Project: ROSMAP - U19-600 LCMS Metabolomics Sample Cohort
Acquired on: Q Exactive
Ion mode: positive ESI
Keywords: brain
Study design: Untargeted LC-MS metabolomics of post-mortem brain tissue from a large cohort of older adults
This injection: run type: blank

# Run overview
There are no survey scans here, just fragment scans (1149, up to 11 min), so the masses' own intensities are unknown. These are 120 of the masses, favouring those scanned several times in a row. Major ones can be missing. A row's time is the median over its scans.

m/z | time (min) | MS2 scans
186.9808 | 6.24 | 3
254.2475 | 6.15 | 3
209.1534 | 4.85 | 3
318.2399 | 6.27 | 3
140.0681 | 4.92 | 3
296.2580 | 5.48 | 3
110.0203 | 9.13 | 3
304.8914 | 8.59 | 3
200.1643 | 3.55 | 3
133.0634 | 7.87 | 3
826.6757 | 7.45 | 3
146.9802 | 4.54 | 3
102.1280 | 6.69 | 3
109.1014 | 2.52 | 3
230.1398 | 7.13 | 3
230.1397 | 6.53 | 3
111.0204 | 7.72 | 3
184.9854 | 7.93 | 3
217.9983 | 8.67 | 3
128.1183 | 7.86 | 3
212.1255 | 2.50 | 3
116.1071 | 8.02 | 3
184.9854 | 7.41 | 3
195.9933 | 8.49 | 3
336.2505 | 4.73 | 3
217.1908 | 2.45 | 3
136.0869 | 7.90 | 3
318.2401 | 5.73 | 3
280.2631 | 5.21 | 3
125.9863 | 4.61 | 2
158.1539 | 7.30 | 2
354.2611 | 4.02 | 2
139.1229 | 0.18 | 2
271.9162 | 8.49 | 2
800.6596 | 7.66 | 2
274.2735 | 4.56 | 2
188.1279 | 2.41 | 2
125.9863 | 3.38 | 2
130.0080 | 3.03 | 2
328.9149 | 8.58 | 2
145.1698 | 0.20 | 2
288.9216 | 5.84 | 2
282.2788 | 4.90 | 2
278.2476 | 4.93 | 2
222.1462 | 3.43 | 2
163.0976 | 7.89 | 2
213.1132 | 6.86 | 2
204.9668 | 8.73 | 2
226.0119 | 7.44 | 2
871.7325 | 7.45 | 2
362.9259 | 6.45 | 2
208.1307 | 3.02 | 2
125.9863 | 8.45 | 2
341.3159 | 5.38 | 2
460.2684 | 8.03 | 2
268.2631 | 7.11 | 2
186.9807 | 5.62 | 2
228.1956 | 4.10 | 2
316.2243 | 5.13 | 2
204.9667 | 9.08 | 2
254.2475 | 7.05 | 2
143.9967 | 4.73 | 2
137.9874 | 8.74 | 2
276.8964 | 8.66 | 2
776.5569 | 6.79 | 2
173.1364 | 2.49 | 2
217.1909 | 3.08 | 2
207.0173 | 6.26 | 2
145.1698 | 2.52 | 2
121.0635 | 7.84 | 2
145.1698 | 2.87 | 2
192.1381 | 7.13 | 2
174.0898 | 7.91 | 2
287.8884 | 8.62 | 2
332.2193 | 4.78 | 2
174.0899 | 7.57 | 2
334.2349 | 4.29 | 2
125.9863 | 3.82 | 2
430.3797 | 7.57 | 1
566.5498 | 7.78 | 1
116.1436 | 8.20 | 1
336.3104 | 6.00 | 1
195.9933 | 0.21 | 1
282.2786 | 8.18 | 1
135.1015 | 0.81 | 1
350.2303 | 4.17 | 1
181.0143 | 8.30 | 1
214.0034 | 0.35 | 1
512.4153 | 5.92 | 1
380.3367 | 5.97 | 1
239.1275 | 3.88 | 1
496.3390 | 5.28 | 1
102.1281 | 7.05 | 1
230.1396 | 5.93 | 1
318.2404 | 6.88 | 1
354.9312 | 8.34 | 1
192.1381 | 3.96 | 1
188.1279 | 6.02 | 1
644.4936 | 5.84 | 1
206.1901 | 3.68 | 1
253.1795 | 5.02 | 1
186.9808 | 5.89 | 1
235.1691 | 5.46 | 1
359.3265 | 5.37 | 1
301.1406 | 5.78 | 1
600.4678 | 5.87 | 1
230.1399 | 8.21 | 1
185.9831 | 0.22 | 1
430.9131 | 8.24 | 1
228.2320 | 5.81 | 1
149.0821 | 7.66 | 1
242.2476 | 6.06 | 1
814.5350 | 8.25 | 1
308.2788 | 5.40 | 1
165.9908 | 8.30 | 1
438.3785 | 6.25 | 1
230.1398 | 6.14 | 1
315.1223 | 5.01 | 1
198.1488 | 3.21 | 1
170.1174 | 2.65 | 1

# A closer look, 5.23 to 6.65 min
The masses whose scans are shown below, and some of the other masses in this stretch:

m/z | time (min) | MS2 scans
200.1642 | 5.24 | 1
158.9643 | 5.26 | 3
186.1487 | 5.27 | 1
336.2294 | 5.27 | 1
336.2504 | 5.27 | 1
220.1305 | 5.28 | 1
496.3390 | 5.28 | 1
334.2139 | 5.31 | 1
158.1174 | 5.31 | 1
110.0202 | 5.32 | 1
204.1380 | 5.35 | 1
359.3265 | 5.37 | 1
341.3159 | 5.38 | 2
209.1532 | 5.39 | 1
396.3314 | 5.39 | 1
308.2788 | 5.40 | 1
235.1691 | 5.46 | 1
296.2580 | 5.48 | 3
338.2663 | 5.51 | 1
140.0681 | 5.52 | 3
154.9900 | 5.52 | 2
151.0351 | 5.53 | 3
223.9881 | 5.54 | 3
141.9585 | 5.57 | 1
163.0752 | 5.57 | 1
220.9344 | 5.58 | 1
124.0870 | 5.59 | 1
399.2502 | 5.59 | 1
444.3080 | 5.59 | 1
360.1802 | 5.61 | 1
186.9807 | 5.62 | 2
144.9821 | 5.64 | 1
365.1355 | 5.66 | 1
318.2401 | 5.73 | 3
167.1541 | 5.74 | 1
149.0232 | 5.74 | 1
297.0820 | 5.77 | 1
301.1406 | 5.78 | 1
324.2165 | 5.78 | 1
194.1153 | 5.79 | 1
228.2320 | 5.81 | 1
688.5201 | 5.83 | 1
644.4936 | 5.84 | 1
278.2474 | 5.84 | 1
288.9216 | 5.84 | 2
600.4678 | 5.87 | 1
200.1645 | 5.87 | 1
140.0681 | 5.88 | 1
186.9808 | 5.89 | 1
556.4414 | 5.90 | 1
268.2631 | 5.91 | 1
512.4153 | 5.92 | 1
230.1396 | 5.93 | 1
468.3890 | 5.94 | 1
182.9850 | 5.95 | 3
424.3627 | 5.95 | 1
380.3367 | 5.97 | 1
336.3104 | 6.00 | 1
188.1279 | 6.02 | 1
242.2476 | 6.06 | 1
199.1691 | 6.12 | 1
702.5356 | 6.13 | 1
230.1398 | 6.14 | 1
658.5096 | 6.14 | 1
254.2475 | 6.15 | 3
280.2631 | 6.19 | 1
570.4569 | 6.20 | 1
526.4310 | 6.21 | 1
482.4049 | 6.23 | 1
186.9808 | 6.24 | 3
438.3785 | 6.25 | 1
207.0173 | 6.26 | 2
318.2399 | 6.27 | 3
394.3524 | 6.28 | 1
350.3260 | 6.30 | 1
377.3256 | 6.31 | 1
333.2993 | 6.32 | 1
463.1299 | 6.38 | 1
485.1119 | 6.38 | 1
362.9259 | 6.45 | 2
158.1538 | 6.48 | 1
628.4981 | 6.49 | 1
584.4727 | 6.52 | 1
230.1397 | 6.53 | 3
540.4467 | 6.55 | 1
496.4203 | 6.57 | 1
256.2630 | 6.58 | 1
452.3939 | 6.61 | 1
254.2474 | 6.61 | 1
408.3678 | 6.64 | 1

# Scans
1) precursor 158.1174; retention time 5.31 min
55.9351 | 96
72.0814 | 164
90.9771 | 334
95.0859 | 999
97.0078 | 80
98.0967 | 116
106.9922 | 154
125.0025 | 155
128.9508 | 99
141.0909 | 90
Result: Assigned product ions: 141.0909 C8H13O2+, 95.0859 C7H11+. Ion C8H16NO2+, likely [M+NH4]+ of C8H12O2; structure open.

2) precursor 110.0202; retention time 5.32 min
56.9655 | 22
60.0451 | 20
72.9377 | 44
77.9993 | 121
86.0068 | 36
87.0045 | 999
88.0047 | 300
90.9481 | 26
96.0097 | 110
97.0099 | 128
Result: Reads as inorganic or metal-containing ion.

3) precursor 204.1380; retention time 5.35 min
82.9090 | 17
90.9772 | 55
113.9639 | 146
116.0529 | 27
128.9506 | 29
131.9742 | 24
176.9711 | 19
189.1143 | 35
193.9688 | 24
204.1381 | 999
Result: Reads as inorganic or metal-containing ion.

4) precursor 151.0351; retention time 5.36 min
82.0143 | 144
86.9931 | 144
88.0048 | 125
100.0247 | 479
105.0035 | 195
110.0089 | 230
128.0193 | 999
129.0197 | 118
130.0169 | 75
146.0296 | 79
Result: Reads as magnesium adduct ion (MgC5H7N2O2+).

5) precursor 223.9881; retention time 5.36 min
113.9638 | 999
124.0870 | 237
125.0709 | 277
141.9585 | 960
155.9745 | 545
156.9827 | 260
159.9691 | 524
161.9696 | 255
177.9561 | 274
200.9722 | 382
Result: Reads as inorganic or metal-containing ion.

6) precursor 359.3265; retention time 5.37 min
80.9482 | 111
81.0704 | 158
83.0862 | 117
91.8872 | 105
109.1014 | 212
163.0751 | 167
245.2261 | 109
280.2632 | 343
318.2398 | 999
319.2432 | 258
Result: Unassigned.

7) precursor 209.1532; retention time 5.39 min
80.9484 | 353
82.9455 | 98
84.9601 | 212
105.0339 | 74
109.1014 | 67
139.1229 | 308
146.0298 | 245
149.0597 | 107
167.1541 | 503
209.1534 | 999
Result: Best ion formula, uncertain: C13H21O2+. This scan alone may not settle the call. Some main peaks are unassigned, so the spectrum may be mixed.

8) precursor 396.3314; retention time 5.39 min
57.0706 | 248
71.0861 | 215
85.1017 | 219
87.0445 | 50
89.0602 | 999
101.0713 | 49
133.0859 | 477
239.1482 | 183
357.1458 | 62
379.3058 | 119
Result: [M+NH4]+ of C20H42O6; a weak lead is 2-[2-[2-[2-(2-decoxyethoxy)ethoxy]ethoxy]ethoxy]ethanol, CCCCCCCCCCOCCOCCOCCOCCOCCO or something close to it.

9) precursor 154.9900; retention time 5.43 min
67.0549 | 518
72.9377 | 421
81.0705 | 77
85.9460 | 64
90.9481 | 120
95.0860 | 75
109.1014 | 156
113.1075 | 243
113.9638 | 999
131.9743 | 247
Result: Reads as iron adduct ion (FeC4H7N2O+).

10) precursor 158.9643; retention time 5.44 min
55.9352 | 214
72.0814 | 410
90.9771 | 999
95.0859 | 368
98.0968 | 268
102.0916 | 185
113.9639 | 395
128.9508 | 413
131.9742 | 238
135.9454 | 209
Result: Reads as salt cluster ion.

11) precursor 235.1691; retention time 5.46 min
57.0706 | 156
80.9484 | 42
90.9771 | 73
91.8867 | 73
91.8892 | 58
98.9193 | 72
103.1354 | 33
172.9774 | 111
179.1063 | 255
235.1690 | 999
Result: Likely 3,5-Ditert-butyl-4-hydroxybenzaldehyde, CC(C)(C)c1cc(C=O)cc(C(C)(C)C)c1O (C15H22O2, [M+H]+).

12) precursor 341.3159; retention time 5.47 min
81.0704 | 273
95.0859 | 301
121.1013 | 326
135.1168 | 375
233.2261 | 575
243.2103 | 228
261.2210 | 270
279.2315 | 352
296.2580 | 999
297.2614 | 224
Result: Best ion formula, uncertain: C20H41N2O2+. This scan alone may not settle the call.
Ranked candidates for C20H40N2O2 [M+H]+:
CC(C)CCC(CC(=O)NCCCN(C)C)C1CCOC(C)(C)C1 (0.20)
not listed (0.80)

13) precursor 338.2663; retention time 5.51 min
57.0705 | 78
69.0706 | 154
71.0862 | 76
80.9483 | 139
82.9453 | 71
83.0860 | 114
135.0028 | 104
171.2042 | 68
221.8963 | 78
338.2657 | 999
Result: Best ion formula, uncertain: C18H37NNaO3+. This ion alone may not settle the call.

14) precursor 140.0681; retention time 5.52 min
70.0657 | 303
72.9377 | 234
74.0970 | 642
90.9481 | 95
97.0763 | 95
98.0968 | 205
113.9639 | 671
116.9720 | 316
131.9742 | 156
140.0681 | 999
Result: Not annotated.

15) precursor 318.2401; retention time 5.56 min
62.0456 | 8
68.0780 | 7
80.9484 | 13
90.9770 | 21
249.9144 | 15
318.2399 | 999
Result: Composition C18H33NNaO2+; not identified further. This ion alone may not settle the call.

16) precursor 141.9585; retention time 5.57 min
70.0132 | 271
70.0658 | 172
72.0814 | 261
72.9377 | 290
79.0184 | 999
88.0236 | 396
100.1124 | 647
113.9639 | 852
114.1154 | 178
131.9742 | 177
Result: Reads as iron adduct ion (FeC3H4NO2+). This scan alone may not settle the call.

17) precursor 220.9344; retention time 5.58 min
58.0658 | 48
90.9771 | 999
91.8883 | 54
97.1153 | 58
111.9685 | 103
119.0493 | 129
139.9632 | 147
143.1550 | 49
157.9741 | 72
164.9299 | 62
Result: Reads as inorganic or metal-containing ion.

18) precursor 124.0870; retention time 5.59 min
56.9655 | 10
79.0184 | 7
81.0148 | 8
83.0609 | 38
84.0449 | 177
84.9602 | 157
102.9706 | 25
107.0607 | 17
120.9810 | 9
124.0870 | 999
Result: Composition C6H10N3+; not identified further. This scan alone may not settle the call.

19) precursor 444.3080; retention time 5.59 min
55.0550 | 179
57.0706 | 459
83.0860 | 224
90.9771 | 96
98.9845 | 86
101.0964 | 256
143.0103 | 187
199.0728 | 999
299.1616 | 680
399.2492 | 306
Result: Ion C20H47NO7P+, likely [M+NH4]+ of C20H43O7P; structure open.

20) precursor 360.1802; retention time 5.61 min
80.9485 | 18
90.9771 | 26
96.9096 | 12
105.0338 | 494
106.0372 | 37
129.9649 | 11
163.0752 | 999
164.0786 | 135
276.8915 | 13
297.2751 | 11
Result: Tentatively Di(propylene glycol) dibenzoate, CC(COCC(C)OC(=O)c1ccccc1)OC(=O)c1ccccc1 (C20H22O5, [M+NH4]+).
Ranked candidates for C20H22O5 [M+NH4]+:
Di(propylene glycol) dibenzoate, CC(COCC(C)OC(=O)c1ccccc1)OC(=O)c1ccccc1 (0.63)
2-(2-benzoyloxypropoxy)propyl benzoate, CC(COC(=O)c1ccccc1)OCC(C)OC(=O)c1ccccc1 (0.14)
2-(1-benzoyloxypropan-2-yloxy)propyl benzoate, CC(COC(=O)c1ccccc1)OC(C)COC(=O)c1ccccc1 (0.06)
3-(3-benzoyloxypropoxy)propyl benzoate, O=C(OCCCOCCCOC(=O)c1ccccc1)c1ccccc1 (0.04)
not listed (0.13)

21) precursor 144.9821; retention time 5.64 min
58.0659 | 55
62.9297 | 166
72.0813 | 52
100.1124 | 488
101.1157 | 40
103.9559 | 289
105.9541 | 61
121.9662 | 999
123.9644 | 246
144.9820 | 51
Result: Reads as inorganic or metal-containing ion.

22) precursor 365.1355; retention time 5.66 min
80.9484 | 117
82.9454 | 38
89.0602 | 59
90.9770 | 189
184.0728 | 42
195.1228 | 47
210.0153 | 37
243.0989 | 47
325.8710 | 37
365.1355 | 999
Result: Elutes with scan 20, and together they fit one molecule, C20H22O5, as [M+NH4]+ there and [M+Na]+ here. That would make the ion C20H22NaO5+.

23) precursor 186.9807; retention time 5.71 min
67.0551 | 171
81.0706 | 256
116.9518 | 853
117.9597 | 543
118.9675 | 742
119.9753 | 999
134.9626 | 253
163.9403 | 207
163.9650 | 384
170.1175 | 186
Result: Reads as inorganic or metal-containing ion.

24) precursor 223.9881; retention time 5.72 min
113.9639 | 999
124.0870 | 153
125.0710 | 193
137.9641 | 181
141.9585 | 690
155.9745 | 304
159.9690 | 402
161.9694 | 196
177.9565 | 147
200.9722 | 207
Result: Reads as inorganic or metal-containing ion.

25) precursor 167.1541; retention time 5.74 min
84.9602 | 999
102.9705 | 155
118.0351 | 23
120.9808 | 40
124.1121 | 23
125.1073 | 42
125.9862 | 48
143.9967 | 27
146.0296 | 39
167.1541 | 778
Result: Best ion formula, uncertain: C10H19N2+. This spectrum alone may not be enough to confirm it. Some main peaks are unassigned, so the spectrum may be mixed.

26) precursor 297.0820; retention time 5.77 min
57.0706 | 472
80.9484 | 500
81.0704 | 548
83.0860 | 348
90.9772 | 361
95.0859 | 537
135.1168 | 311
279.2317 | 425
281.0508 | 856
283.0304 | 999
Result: Reads as metal adduct ion. This scan alone may not settle the call.

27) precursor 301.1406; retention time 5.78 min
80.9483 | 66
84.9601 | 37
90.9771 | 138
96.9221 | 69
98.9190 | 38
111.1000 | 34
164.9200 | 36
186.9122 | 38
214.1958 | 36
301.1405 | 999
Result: Best ion formula, uncertain: C16H22NaO4+. This scan alone may not settle the call.

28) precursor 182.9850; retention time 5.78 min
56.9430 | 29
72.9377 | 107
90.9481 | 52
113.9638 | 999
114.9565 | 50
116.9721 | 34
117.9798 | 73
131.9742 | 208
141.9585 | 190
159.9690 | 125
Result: Reads as inorganic or metal-containing ion.

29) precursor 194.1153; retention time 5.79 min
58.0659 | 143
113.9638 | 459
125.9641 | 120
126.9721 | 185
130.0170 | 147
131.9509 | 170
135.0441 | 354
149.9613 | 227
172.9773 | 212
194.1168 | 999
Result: Reads as inorganic or metal-containing ion. This scan alone may not settle the call.

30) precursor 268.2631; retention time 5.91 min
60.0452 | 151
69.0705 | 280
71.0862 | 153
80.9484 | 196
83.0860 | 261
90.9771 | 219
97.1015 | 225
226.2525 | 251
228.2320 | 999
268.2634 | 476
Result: Composition C17H34NO+; not identified further.

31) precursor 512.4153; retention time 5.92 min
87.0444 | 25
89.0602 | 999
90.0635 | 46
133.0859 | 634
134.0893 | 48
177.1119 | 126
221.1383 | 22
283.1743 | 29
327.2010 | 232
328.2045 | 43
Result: Ion C26H58NO8+, likely [M+NH4]+ of C26H54O8; structure open.

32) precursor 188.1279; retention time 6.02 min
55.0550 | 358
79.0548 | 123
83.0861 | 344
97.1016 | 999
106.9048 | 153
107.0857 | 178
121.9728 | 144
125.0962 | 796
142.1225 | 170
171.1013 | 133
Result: Level 3: related to the [M+H]+ ion of Azelaic acid, O=C(O)CCCCCCCC(=O)O, with +HN -O (-0.9840 Da). Ion C9H18NO3+, neutral C9H17NO3. Most simply O replaced by NH (such as acid to amide), position undetermined. The link is tentative.

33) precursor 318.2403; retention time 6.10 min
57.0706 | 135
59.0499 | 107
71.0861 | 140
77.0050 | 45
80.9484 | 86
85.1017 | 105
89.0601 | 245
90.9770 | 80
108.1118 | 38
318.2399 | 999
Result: Composition C18H33NNaO2+; not identified further. This ion alone may not settle the call.

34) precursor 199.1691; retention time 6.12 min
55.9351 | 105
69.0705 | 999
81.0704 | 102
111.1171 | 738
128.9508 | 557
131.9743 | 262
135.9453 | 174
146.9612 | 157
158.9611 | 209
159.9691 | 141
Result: Peaks explained: 111.1171 C8H15+, 81.0704 C6H9+, 69.0705 C5H9+. Ion C12H23O2+, likely [M+H]+ of C12H22O2; structure open.

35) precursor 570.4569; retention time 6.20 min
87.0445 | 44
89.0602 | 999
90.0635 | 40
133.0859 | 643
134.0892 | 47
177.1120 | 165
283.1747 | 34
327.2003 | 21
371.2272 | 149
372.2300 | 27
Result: Ion C29H64NO9+, likely [M+NH4]+ of C29H60O9; structure open.
Ranked candidates for C29H60O9 [M+NH4]+:
CCCCCCCCCCCC(C)OCCOCCOCCOCCOCCOCCOCCOCCO (0.26)
CCCCCCCCCCCCCOCCOCCOCCOCCOCCOCCOCCOCCO (0.14)
CCCCCCCCCCC(CC)OCCOCCOCCOCCOCCOCCOCCOCCO (in silico) (0.04)
CCCCCCC(CCCCCC)OCCOCCOCCOCCOCCOCCOCCOCCO (in silico) (0.03)
not listed (0.53)

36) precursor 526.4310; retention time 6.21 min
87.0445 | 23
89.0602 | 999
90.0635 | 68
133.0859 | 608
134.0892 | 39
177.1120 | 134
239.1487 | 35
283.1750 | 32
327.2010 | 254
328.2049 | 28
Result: Ion C27H60NO8+, likely [M+NH4]+ of C27H56O8; structure open.
Ranked candidates for C27H56O8 [M+NH4]+:
CCCCCCCCCCCCCOCCOCCOCCOCCOCCOCCOCCO (0.19)
CCCCCCCCCCCC(C)OCCOCCOCCOCCOCCOCCOCCO (in silico) (0.10)
not listed (0.71)

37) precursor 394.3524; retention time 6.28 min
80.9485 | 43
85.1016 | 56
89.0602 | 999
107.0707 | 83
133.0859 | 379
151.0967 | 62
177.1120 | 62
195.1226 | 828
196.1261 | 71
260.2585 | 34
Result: Ion C21H48NO5+, likely [M+NH4]+ of C21H44O5; structure open.
Ranked candidates for C21H44O5 [M+NH4]+:
2-[2-[2-(2-tridecoxyethoxy)ethoxy]ethoxy]ethanol, CCCCCCCCCCCCCOCCOCCOCCOCCO (0.13)
2-[2-[2-(2-tridecan-7-yloxyethoxy)ethoxy]ethoxy]ethanol, CCCCCCC(CCCCCC)OCCOCCOCCOCCO (0.06)
CCCCCCCCCCCC(C)OCCOCCOCCOCCO (in silico) (0.04)
not listed (0.77)

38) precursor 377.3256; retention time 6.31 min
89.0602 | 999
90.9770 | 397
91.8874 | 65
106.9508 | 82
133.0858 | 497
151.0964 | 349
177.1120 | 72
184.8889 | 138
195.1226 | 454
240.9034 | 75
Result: Appears at about the same time as scan 37, and together they fit one molecule, C21H44O5, as [M+NH4]+ there and [M+H]+ here. That would make the ion C21H45O5+.
Ranked candidates for C21H44O5 [M+H]+:
2-[2-[2-(2-tridecoxyethoxy)ethoxy]ethoxy]ethanol, CCCCCCCCCCCCCOCCOCCOCCOCCO (0.46)
2-[2-[2-[2-(11-methyldodecoxy)ethoxy]ethoxy]ethoxy]ethanol, CC(C)CCCCCCCCCCOCCOCCOCCOCCO (0.03)
not listed (0.51)

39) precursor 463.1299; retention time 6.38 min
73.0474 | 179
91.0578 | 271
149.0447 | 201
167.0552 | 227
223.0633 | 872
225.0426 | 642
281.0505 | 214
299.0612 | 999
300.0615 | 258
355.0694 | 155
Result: C23H25F3N2O5S, [M+H-2H2O]+, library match (level 2). SMILES CC1CN(c2ccc(OC(F)(F)F)cc2)CC(C)N1S(=O)(=O)c1cccc2c1CC(C(=O)O)C2

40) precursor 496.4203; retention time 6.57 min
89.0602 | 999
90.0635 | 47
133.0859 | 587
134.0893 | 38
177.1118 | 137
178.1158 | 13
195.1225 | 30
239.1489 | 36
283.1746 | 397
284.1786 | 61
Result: Ion C26H58NO7+, likely [M+NH4]+ of C26H54O7; structure open.

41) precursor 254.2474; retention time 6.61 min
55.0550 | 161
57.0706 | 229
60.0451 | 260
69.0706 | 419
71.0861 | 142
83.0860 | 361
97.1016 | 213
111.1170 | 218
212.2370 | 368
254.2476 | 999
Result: Composition C16H32NO+; not identified further.
Ranked candidates:
N-[(Z)-tetradec-9-enyl]acetamide, CCCCC=CCCCCCCCCNC(C)=O as [M+H]+ (0.12)
N-(3-hydroxytetradecan-2-yl)acetamide, CCCCCCCCCCCC(O)C(C)NC(C)=O as [M+H-H2O]+ (0.07)
not listed (0.81)

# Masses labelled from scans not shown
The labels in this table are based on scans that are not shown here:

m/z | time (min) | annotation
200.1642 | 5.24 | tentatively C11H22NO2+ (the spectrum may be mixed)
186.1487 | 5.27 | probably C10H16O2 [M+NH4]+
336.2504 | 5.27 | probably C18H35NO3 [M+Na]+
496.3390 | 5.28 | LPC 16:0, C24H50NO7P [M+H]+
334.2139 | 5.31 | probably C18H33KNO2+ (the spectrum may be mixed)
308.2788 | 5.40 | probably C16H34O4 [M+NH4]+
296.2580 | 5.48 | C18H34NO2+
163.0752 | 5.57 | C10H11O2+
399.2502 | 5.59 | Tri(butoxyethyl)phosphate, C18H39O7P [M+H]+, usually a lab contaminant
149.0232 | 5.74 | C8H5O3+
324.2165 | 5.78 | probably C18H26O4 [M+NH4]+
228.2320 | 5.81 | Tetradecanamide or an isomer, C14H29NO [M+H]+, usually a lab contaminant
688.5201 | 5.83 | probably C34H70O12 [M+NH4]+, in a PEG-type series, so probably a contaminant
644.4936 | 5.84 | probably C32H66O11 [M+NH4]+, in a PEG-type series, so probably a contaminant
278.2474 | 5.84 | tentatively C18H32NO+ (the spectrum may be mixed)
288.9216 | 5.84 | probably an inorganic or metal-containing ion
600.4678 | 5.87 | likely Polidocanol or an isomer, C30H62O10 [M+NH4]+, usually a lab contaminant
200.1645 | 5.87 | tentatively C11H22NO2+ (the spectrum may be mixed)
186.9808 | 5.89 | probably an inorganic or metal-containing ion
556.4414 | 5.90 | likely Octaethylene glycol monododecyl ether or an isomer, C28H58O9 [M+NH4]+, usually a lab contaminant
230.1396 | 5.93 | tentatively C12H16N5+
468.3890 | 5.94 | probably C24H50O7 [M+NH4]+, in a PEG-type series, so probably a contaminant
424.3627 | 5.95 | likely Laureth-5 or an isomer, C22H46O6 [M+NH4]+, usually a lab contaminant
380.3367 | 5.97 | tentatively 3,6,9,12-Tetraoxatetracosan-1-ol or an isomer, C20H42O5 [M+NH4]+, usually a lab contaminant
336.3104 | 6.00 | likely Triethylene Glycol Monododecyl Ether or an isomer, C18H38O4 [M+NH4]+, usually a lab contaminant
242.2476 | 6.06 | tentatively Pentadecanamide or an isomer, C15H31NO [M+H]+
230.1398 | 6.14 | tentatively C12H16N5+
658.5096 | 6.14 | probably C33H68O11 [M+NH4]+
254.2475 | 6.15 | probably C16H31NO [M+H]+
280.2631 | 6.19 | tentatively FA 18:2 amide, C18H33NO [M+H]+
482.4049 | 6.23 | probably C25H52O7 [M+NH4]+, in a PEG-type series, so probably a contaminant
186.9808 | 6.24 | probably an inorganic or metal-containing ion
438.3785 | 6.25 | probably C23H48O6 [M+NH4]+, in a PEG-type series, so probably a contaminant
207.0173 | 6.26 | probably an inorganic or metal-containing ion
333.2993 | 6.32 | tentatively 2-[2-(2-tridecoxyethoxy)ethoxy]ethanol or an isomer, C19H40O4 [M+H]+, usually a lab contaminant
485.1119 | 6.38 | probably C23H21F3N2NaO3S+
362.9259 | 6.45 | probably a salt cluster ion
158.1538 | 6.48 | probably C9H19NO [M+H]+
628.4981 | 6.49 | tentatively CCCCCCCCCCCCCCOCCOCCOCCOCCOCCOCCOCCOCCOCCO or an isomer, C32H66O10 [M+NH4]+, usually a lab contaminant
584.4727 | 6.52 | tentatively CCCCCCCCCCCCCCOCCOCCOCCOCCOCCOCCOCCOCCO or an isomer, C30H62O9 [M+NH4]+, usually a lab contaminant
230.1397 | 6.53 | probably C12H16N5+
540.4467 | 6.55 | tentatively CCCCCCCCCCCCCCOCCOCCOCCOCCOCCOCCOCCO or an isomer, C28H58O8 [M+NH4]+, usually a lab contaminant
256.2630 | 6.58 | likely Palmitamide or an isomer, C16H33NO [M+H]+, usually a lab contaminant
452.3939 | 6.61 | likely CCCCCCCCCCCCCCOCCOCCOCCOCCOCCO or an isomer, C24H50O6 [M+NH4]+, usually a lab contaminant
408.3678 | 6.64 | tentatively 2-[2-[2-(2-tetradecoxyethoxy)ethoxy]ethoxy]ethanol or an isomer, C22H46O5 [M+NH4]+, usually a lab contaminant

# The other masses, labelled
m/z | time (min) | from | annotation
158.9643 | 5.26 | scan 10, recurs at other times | probably a salt cluster ion (perhaps background, or a peak's tail)
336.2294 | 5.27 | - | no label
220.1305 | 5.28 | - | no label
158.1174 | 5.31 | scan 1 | probably C8H12O2 [M+NH4]+
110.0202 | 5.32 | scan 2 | probably an inorganic or metal-containing ion
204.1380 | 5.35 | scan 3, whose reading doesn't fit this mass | no label
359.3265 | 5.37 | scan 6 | no label
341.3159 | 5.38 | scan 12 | tentatively C20H41N2O2+
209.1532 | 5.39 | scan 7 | tentatively C13H21O2+ (the spectrum may be mixed)
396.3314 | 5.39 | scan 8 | tentatively 2-[2-[2-[2-(2-decoxyethoxy)ethoxy]ethoxy]ethoxy]ethanol or an isomer, C20H42O6 [M+NH4]+, usually a lab contaminant
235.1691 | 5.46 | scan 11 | likely 3,5-Ditert-butyl-4-hydroxybenzaldehyde, C15H22O2 [M+H]+, usually a lab contaminant
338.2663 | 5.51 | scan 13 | tentatively C18H37NNaO3+
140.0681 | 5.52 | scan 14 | no label
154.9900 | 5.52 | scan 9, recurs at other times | probably an iron adduct ion (perhaps background, or a peak's tail)
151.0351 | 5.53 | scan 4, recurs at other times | probably a magnesium adduct ion (perhaps background, or a peak's tail)
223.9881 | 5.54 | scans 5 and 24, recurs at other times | probably an inorganic or metal-containing ion (perhaps background, or a peak's tail)
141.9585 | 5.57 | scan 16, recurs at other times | probably an iron adduct ion (perhaps background, or a peak's tail)
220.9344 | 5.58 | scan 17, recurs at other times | probably an inorganic or metal-containing ion (perhaps background, or a peak's tail)
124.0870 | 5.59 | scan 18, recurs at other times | probably C6H10N3+ (perhaps background, or a peak's tail)
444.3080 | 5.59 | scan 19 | probably C20H43O7P [M+NH4]+
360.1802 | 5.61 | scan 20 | tentatively Di(propylene glycol) dibenzoate, C20H22O5 [M+NH4]+, usually a lab contaminant
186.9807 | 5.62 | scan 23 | probably an inorganic or metal-containing ion
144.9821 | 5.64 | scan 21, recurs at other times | probably an inorganic or metal-containing ion (perhaps background, or a peak's tail)
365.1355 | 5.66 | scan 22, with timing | probably [M+Na]+ of the molecule that gives 360.1802 (tentatively Di(propylene glycol) dibenzoate), usually a lab contaminant
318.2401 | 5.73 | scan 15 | probably C18H33NNaO2+
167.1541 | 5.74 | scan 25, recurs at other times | tentatively C10H19N2+ (the spectrum may be mixed) (perhaps background, or a peak's tail)
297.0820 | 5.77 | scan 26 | probably a metal adduct ion
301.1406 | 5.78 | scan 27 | tentatively C16H22NaO4+
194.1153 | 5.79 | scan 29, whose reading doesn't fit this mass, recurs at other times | no label (perhaps background, or a peak's tail)
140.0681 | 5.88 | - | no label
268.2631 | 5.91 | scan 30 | C17H34NO+
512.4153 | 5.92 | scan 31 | probably C26H54O8 [M+NH4]+, in a PEG-type series, so probably a contaminant
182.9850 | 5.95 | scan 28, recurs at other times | probably an inorganic or metal-containing ion (perhaps background, or a peak's tail)
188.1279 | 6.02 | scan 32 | probably C9H17NO3 [M+H]+
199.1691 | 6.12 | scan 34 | probably C12H22O2 [M+H]+
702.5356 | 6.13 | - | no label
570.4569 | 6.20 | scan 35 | probably C29H60O9 [M+NH4]+, in a PEG-type series, so probably a contaminant
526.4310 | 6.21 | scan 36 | probably C27H56O8 [M+NH4]+, in a PEG-type series, so probably a contaminant
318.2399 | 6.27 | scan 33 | probably C18H33NNaO2+
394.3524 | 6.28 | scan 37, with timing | probably [M+NH4]+ of the molecule that gives 377.3256 (C21H44O5)
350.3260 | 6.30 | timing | probably [M+NH4]+ of the molecule that gives 333.2993 (tentatively 2-[2-(2-tridecoxyethoxy)ethoxy]ethanol or an isomer), usually a lab contaminant
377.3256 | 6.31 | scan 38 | probably C21H44O5 [M+H]+
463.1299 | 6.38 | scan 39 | putatively CC1CN(c2ccc(OC(F)(F)F)cc2)CC(C)N1S(=O)(=O)c1cccc2c1CC(C(=O)O)C2, C23H25F3N2O5S [M+H-2H2O]+
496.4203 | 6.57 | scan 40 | probably C26H54O7 [M+NH4]+, in a PEG-type series, so probably a contaminant
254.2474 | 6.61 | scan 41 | C16H32NO+

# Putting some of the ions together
- At 5.61 min, 2 masses probably come from one molecule, tentatively Di(propylene glycol) dibenzoate (C20H22O5), usually a lab contaminant: 360.1802 [M+NH4]+ and 365.1355 [M+Na]+.
- At 6.31 min, 2 masses probably come from one molecule, C21H44O5: 377.3256 [M+H]+ and 394.3524 [M+NH4]+.
- At 6.32 min, 2 masses probably come from one molecule, tentatively 2-[2-(2-tridecoxyethoxy)ethoxy]ethanol or an isomer (C19H40O4), usually a lab contaminant: 333.2993 [M+H]+ and 350.3260 [M+NH4]+.